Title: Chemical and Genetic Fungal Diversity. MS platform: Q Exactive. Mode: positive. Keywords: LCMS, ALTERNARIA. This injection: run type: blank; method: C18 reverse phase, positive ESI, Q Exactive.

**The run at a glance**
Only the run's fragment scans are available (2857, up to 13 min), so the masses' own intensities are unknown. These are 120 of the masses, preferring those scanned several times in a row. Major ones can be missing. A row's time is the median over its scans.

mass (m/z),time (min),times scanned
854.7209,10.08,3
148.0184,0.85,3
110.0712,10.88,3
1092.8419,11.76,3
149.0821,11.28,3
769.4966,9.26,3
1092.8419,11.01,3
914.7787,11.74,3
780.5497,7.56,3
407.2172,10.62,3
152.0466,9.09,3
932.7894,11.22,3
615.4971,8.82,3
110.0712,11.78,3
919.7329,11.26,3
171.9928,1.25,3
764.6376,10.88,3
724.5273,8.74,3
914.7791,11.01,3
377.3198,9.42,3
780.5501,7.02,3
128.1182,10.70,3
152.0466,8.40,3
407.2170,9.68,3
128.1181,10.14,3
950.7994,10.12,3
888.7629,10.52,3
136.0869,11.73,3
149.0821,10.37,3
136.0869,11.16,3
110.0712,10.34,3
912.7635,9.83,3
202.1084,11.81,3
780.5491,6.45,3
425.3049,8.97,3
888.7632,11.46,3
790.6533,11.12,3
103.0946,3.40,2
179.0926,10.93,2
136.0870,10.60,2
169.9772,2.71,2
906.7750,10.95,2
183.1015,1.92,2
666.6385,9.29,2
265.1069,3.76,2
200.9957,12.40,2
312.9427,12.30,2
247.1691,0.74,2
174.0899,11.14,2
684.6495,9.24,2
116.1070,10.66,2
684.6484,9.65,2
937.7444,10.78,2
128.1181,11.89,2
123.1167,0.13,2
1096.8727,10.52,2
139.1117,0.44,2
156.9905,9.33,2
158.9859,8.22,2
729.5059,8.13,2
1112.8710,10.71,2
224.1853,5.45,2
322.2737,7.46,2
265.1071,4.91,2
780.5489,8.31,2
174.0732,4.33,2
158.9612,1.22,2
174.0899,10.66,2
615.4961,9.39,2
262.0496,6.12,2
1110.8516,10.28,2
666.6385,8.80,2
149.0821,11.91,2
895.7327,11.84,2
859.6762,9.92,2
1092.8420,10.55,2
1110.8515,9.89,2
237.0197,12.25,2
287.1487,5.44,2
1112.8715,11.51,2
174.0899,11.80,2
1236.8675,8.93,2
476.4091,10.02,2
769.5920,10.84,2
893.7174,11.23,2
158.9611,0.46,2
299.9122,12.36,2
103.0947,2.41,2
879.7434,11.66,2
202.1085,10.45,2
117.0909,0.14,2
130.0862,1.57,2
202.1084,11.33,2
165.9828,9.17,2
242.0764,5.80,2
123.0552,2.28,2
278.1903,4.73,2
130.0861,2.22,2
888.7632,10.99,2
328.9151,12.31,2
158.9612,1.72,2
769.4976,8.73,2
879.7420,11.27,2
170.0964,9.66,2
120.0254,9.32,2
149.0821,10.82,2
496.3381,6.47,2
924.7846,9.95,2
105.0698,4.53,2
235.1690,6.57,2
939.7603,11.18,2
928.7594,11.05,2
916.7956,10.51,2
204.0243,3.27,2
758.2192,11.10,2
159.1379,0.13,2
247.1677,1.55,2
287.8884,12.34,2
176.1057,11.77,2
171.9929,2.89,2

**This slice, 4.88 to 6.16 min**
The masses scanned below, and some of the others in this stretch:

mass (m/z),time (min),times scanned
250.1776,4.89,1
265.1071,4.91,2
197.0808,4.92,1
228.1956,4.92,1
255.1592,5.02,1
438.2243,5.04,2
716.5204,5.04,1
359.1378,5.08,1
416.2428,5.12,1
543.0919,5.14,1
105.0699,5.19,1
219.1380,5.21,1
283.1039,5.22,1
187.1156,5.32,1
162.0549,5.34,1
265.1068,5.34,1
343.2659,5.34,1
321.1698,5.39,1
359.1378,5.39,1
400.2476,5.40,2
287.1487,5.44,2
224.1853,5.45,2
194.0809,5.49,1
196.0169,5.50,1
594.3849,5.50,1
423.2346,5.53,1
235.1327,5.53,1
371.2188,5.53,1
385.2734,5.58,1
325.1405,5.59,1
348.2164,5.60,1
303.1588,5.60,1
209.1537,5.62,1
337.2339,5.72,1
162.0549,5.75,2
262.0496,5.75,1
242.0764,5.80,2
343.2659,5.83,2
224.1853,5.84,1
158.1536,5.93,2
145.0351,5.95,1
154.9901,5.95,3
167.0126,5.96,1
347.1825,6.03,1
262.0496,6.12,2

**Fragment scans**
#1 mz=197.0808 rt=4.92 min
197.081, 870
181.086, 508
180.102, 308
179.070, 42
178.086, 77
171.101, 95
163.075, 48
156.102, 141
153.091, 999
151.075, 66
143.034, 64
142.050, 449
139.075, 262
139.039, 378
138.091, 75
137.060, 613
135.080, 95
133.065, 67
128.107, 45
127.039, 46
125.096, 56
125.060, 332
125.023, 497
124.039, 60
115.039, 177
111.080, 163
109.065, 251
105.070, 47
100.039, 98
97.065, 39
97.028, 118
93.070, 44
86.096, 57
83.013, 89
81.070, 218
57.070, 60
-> Ion formula C10H13O4+; adduct and structure open.
Fragment ions: 57.070 = C4H9+; 81.070 = C6H9+; 83.013 = C4H3O2+; 93.070 = C7H9+; 97.028 = C5H5O2+; 105.070 = C8H9+ (loss of C2H4O4); 109.065 = C7H9O+ (loss of C3H4O3); 111.080 = C7H11O+ (loss of C3H2O3); 115.039 = C5H7O3+ (loss of C5H6O); 125.023 = C6H5O3+ (loss of C4H8O); 125.060 = C7H9O2+ (loss of C3H4O2); 125.096 = C8H13O+ (loss of C2O3); 127.039 = C6H7O3+ (loss of C4H6O); 133.065 = C9H9O+ (loss of CH2O2 + H2O); 135.080 = C9H11O+ (loss of CH2O3); 137.060 = C8H9O2+ (loss of C2H4O2); 139.039 = C7H7O3+ (loss of C3H6O); 139.075 = C8H11O2+ (loss of C2H2O2); 143.034 = C6H7O4+ (loss of C4H6); 151.075 = C9H11O2+ (loss of CH2O2); 153.091 = C9H13O2+ (loss of CO2); 179.070 = C10H11O3+ (loss of H2O); 197.081 = C10H13O4+ precursor

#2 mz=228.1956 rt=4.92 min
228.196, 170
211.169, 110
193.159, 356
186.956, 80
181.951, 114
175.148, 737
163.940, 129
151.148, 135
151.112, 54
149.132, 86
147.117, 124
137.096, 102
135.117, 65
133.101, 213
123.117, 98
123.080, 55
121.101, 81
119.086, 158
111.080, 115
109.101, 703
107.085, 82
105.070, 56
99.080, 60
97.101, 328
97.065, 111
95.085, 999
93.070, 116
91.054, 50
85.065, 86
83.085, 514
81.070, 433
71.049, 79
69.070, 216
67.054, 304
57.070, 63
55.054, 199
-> Ion formula C13H26NO2+; adduct and structure open.
Fragment ions: 55.054 = C4H7+; 57.070 = C4H9+; 67.054 = C5H7+; 69.070 = C5H9+; 71.049 = C4H7O+; 81.070 = C6H9+; 83.085 = C6H11+; 85.065 = C5H9O+; 91.054 = C7H7+; 93.070 = C7H9+; 95.085 = C7H11+; 97.065 = C6H9O+; 97.101 = C7H13+; 99.080 = C6H11O+; 105.070 = C8H9+; 107.085 = C8H11+; 109.101 = C8H13+; 111.080 = C7H11O+; 119.086 = C9H11+; 121.101 = C9H13+; 123.080 = C8H11O+; 123.117 = C9H15+; 133.101 = C10H13+; 135.117 = C10H15+; 147.117 = C11H15+; 149.132 = C11H17+; 151.112 = C10H15O+; 151.148 = C11H19+ (loss of C2H7NO2); 175.148 = C13H19+ (loss of 2 H2O + NH3); 193.159 = C13H21O+ (loss of H2O + NH3); 211.169 = C13H23O2+ (loss of NH3); 228.196 = C13H26NO2+ precursor

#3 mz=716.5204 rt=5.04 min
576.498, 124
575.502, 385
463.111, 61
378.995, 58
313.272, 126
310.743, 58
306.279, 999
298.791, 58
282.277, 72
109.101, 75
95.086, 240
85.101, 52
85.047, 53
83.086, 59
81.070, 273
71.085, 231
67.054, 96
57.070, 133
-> Lipid: PE 34:2 (C39H74NO8P, [M+H]+).
Fragment ions: 57.070 = C4H9+; 67.054 = C5H7+; 71.085 = C5H11+; 81.070 = C6H9+; 83.086 = C6H11+; 85.101 = C6H13+; 95.086 = C7H11+; 109.101 = C8H13+; 306.279 = C20H36NO+; 575.502 = C37H67O4+; 576.498 = C36H66NO4+

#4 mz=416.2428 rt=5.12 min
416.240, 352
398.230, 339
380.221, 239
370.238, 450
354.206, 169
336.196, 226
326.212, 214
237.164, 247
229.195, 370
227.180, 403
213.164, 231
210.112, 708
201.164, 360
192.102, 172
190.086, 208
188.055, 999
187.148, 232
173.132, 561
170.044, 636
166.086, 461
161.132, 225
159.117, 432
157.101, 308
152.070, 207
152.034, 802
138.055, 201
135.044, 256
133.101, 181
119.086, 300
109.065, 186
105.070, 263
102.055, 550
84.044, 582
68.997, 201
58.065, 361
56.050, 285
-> Likely formula C24H33NO5 ([M+H]+, ion C24H34NO5+).
Fragment ions: 56.050 = C3H6N+; 58.065 = C3H8N+; 68.997 = C3HO2+; 84.044 = C4H6NO+; 102.055 = C4H8NO2+; 105.070 = C8H9+; 109.065 = C7H9O+; 119.086 = C9H11+; 133.101 = C10H13+; 135.044 = C8H7O2+; 138.055 = C7H8NO2+; 152.034 = C7H6NO3+; 152.070 = C8H10NO2+; 157.101 = C12H13+; 159.117 = C12H15+; 161.132 = C12H17+; 166.086 = C9H12NO2+; 170.044 = C7H8NO4+; 173.132 = C13H17+; 187.148 = C14H19+; 188.055 = C7H10NO5+; 190.086 = C11H12NO2+; 192.102 = C11H14NO2+; 201.164 = C15H21+; 210.112 = C11H16NO3+; 213.164 = C16H21+; 227.180 = C17H23+; 229.195 = C17H25+; 237.164 = C18H21+; 326.212 = C21H28NO2+ (loss of C3H6O3); 336.196 = C22H26NO2+; 354.206 = C22H28NO3+ (loss of C2H6O2); 370.238 = C23H32NO3+ (loss of CH2O2); 380.221 = C24H30NO3+ (loss of 2 H2O); 416.240 = C24H34NO5+ precursor

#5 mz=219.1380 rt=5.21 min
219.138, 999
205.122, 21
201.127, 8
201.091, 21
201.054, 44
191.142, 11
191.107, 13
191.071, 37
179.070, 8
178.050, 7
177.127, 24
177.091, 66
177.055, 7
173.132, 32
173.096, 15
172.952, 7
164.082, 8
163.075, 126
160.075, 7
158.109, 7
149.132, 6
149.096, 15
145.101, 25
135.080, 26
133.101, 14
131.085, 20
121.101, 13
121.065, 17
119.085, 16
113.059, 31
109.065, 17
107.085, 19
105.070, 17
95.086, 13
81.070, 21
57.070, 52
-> Ion formula C14H19O2+; adduct and structure open.
Fragment ions: 57.070 = C4H9+; 81.070 = C6H9+; 95.086 = C7H11+; 105.070 = C8H9+; 107.085 = C8H11+; 109.065 = C7H9O+; 113.059 = C6H9O2+; 119.085 = C9H11+; 121.065 = C8H9O+ (loss of C6H10O); 121.101 = C9H13+ (loss of C5H6O2); 131.085 = C10H11+ (loss of C4H8O2); 133.101 = C10H13+ (loss of C4H6O2); 135.080 = C9H11O+ (loss of C5H8O); 145.101 = C11H13+ (loss of C3H6O2); 149.096 = C10H13O+ (loss of C4H6O); 149.132 = C11H17+ (loss of C3H2O2); 163.075 = C10H11O2+ (loss of C4H8); 173.096 = C12H13O+ (loss of C2H6O); 173.132 = C13H17+ (loss of CH2O2); 177.091 = C11H13O2+ (loss of C3H6); 177.127 = C12H17O+ (loss of C2H2O); 191.107 = C12H15O2+ (loss of C2H4); 201.127 = C14H17O+ (loss of H2O); 205.122 = C13H17O2+ (loss of CH2); 219.138 = C14H19O2+ precursor

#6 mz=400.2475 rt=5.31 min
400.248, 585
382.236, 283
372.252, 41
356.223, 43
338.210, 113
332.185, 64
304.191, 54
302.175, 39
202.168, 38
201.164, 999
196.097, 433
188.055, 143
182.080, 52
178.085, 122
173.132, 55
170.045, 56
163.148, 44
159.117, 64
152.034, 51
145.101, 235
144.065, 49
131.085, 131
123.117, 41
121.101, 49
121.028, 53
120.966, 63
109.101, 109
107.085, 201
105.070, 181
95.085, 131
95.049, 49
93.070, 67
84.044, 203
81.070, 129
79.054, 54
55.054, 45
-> [M+H]+ of C24H33NO4. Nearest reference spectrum Altersetin, CC=CC=CC1C=CC2CC(C)CCC2C1(C)C(O)=C1C(=O)C(C(C)O)N=C1O; the fit is partial, so an isomer is as likely. The isomer CC=CC=CC1C=CC2CC(C)CCC2C1(C)C(=O)c1c(O)[nH]c(C(C)O)c1O fits about as well.
Fragment ions: 79.054 = C6H7+; 81.070 = C6H9+; 84.044 = C4H6NO+; 93.070 = C7H9+; 95.085 = C7H11+; 105.070 = C8H9+; 107.085 = C8H11+; 109.101 = C8H13+; 121.028 = C7H5O2+; 121.101 = C9H13+; 131.085 = C10H11+; 145.101 = C11H13+; 152.034 = C7H6NO3+; 159.117 = C12H15+; 163.148 = C12H19+; 170.045 = C7H8NO4+; 173.132 = C13H17+; 178.085 = C10H12NO2+; 182.080 = C9H12NO3+; 196.097 = C10H14NO3+; 201.164 = C15H21+; 302.175 = C18H24NO3+ (loss of C6H10O); 304.191 = C18H26NO3+ (loss of C6H8O); 332.185 = C19H26NO4+ (loss of C5H8); 400.248 = C24H34NO4+ precursor

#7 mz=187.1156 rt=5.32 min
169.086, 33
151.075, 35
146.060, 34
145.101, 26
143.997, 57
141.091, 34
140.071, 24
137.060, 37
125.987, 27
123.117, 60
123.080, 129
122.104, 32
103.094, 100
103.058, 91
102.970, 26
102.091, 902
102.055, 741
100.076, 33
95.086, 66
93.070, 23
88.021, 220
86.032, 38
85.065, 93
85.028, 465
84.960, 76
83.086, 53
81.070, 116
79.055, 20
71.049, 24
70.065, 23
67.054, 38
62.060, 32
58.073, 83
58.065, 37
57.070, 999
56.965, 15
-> Likely formula C9H15NO3 ([M+H]+, ion C9H16NO3+). The selected precursor is its M+1 isotope peak.

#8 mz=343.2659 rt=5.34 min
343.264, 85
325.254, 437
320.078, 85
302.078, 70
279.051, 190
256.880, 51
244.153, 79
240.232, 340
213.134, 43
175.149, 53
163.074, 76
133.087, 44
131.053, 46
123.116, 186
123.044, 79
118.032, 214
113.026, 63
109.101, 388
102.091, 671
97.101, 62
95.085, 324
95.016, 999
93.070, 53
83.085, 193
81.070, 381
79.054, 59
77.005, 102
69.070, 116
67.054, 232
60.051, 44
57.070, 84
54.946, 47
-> Tentative composition C20H39O2S+.
Structure candidates for C20H38O2S [M+H]+, most likely first: CCCCCC=CCC=CCCCCCCCCS(=O)CCO (in silico), p=0.16; other, p=0.84
Fragment ions: 57.070 = C4H9+; 67.054 = C5H7+; 69.070 = C5H9+; 77.005 = C2H5OS+; 79.054 = C6H7+; 81.070 = C6H9+; 83.085 = C6H11+; 93.070 = C7H9+; 95.016 = C2H7O2S+; 95.085 = C7H11+; 97.101 = C7H13+; 109.101 = C8H13+; 123.116 = C9H15+; 131.053 = C6H11OS+; 175.149 = C13H19+; 343.264 = C20H39O2S+ precursor

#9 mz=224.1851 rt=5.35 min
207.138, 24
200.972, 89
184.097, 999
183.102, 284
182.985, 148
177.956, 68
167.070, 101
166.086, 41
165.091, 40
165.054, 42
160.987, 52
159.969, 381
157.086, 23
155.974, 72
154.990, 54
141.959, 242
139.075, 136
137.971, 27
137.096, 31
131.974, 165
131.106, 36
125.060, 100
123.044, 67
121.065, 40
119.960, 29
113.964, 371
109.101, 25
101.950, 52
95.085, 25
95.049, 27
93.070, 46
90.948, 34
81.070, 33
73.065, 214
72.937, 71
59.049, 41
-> Tentative composition C10H26NO4+. The call may need more than this one scan. Some main peaks are unassigned, so the spectrum may be mixed.

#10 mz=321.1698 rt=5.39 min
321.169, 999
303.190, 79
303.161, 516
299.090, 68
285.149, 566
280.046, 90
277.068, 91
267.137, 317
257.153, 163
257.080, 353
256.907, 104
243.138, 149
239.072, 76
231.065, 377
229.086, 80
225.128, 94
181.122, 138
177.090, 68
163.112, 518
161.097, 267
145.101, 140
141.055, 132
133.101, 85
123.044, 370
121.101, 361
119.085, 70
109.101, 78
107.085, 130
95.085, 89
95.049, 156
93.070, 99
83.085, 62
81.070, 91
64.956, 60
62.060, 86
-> Ion formula C18H25O5+; adduct and structure open.
Fragment ions: 81.070 = C6H9+; 83.085 = C6H11+; 93.070 = C7H9+; 95.049 = C6H7O+; 95.085 = C7H11+; 107.085 = C8H11+; 109.101 = C8H13+; 119.085 = C9H11+; 121.101 = C9H13+; 123.044 = C7H7O2+; 133.101 = C10H13+; 141.055 = C7H9O3+; 145.101 = C11H13+; 161.097 = C11H13O+; 163.112 = C11H15O+; 177.090 = C11H13O2+; 181.122 = C11H17O2+; 225.128 = C16H17O+; 243.138 = C16H19O2+ (loss of C2H6O3); 257.153 = C17H21O2+ (loss of CH2O2 + H2O); 267.137 = C18H19O2+ (loss of 3 H2O); 285.149 = C18H21O3+ (loss of 2 H2O); 321.169 = C18H25O5+ precursor

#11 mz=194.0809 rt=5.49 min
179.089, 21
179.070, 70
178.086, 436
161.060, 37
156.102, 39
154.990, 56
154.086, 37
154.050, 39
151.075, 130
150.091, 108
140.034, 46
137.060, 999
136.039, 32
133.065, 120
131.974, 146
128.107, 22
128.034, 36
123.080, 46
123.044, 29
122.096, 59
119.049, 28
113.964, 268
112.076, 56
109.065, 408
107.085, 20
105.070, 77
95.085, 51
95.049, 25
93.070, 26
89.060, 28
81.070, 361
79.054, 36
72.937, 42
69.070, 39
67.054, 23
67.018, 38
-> Ion formula C10H12NO3+; adduct and structure open.
Fragment ions: 81.070 = C6H9+; 95.085 = C7H11+ (loss of C3HNO3); 105.070 = C8H9+ (loss of C2H3NO3); 109.065 = C7H9O+ (loss of C3H3NO2); 112.076 = C6H10NO+ (loss of C4H2O2); 122.096 = C8H12N+ (loss of C2O3); 123.080 = C8H11O+ (loss of C2HNO2); 133.065 = C9H9O+ (loss of CH3NO2); 137.060 = C8H9O2+ (loss of C2H3NO); 140.034 = C6H6NO3+ (loss of C4H6); 150.091 = C9H12NO+ (loss of CO2); 151.075 = C9H11O2+ (loss of HNCO)

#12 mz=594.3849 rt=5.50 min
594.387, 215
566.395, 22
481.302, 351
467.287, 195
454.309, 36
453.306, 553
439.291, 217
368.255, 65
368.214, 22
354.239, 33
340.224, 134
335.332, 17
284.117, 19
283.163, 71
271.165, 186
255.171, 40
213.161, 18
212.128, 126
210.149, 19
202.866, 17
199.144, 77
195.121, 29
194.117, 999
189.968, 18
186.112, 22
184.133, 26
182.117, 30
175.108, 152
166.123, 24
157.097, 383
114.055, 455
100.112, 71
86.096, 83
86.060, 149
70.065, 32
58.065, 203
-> Level 3: C30H51N5O7 | [M+H]+ | Destruxin B or isomer | CCC(C)C1NC(=O)C2CCCN2C(=O)C(CC(C)C)OC(=O)CCNC(=O)C(C)N(C)C(=O)C(C(C)C)N(C)C1=O.
Fragment ions: 58.065 = C3H8N+; 70.065 = C4H8N+; 86.060 = C4H8NO+; 86.096 = C5H12N+; 114.055 = C5H8NO2+; 157.097 = C7H13N2O2+; 175.108 = C7H15N2O3+; 182.117 = C10H16NO2+; 184.133 = C10H18NO2+; 186.112 = C9H16NO3+; 194.117 = C11H16NO2+; 199.144 = C10H19N2O2+; 210.149 = C12H20NO2+; 212.128 = C11H18NO3+; 255.171 = C13H23N2O3+; 271.165 = C13H23N2O4+; 340.224 = C17H30N3O4+; 368.214 = C13H30N5O7+; 368.255 = C19H34N3O4+; 453.306 = C23H41N4O5+; 481.302 = C24H41N4O6+; 594.387 = C30H52N5O7+ precursor

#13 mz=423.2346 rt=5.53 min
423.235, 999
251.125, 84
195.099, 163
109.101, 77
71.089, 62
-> Ion formula C21H36NaO7+; adduct and structure open.
Fragment ions: 109.101 = C8H13+; 195.099 = C9H16NaO3+; 251.125 = C12H20NaO4+; 423.235 = C21H36NaO7+ precursor

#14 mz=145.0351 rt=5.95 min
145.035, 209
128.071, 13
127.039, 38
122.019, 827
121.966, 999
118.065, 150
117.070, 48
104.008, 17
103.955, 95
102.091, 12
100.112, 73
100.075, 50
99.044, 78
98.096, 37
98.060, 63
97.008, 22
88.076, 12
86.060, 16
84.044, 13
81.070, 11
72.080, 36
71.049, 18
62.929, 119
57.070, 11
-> No annotation.

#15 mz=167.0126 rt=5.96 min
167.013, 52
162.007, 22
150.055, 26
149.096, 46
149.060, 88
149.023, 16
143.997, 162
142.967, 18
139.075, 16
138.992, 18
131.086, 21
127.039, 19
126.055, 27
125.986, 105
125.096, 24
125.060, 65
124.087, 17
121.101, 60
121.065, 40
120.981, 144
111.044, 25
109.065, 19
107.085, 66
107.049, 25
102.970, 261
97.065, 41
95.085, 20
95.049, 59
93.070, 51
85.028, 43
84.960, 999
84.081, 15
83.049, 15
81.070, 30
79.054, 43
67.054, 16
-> Reads as inorganic or metal-containing ion.

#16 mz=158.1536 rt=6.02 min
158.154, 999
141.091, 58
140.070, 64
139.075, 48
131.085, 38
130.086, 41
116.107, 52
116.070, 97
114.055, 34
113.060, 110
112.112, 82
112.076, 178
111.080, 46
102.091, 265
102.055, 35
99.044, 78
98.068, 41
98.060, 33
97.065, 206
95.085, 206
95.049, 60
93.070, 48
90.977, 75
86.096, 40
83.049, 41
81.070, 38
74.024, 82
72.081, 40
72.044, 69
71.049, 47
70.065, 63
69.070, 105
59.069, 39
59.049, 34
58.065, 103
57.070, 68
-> Likely formula C9H19NO ([M+H]+, ion C9H20NO+).

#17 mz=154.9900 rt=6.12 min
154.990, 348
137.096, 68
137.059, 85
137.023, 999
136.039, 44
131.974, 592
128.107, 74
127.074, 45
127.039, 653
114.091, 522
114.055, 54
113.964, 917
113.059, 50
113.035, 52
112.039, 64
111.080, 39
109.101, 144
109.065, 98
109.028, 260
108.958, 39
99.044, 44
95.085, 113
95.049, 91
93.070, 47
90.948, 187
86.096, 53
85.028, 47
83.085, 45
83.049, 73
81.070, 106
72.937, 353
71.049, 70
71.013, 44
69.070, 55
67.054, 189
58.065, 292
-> Reads as iron adduct ion (FeC4H7N2O+).

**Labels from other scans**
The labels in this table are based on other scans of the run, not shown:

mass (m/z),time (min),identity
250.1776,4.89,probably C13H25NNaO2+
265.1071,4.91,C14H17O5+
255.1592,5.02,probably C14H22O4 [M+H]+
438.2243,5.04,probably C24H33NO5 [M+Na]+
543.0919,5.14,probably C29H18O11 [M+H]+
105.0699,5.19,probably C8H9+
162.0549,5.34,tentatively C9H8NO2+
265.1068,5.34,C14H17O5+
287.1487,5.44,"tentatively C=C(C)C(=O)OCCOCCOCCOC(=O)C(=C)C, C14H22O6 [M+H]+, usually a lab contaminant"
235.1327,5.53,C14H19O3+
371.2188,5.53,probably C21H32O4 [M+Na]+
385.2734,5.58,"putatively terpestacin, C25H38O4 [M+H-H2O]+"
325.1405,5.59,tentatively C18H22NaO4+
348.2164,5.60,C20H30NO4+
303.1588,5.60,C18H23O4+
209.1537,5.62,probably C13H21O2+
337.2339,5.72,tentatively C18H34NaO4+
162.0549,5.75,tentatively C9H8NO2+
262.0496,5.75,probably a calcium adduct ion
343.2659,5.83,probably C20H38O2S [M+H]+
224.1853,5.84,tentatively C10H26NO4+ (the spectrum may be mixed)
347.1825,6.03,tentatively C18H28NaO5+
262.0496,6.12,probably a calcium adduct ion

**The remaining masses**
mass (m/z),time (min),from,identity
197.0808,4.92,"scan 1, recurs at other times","C10H13O4+ (perhaps background, or a peak's tail)"
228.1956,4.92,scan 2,C13H26NO2+
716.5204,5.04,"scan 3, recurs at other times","PE 34:2, C39H74NO8P [M+H]+ (perhaps background, or a peak's tail)"
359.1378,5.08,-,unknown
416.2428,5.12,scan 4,probably C24H33NO5 [M+H]+
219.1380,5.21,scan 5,C14H19O2+
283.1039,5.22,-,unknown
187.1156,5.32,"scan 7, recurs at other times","perhaps an isotope peak of C9H16NO3+ (perhaps background, or a peak's tail)"
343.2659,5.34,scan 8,tentatively C20H39O2S+
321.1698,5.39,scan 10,C18H25O5+
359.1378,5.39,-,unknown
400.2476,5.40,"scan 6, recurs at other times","tentatively Altersetin or an isomer, C24H33NO4 [M+H]+ (perhaps background, or a peak's tail)"
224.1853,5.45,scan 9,tentatively C10H26NO4+ (the spectrum may be mixed)
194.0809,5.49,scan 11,C10H12NO3+
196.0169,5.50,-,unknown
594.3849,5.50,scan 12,"tentatively Destruxin B or an isomer, C30H51N5O7 [M+H]+"
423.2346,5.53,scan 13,C21H36NaO7+
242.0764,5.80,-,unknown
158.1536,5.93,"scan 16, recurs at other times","probably C9H19NO [M+H]+ (perhaps background, or a peak's tail)"
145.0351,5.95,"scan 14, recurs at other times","unknown (perhaps background, or a peak's tail)"
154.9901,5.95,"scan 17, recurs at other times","probably an iron adduct ion (perhaps background, or a peak's tail)"
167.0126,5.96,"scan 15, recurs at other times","probably an inorganic or metal-containing ion (perhaps background, or a peak's tail)"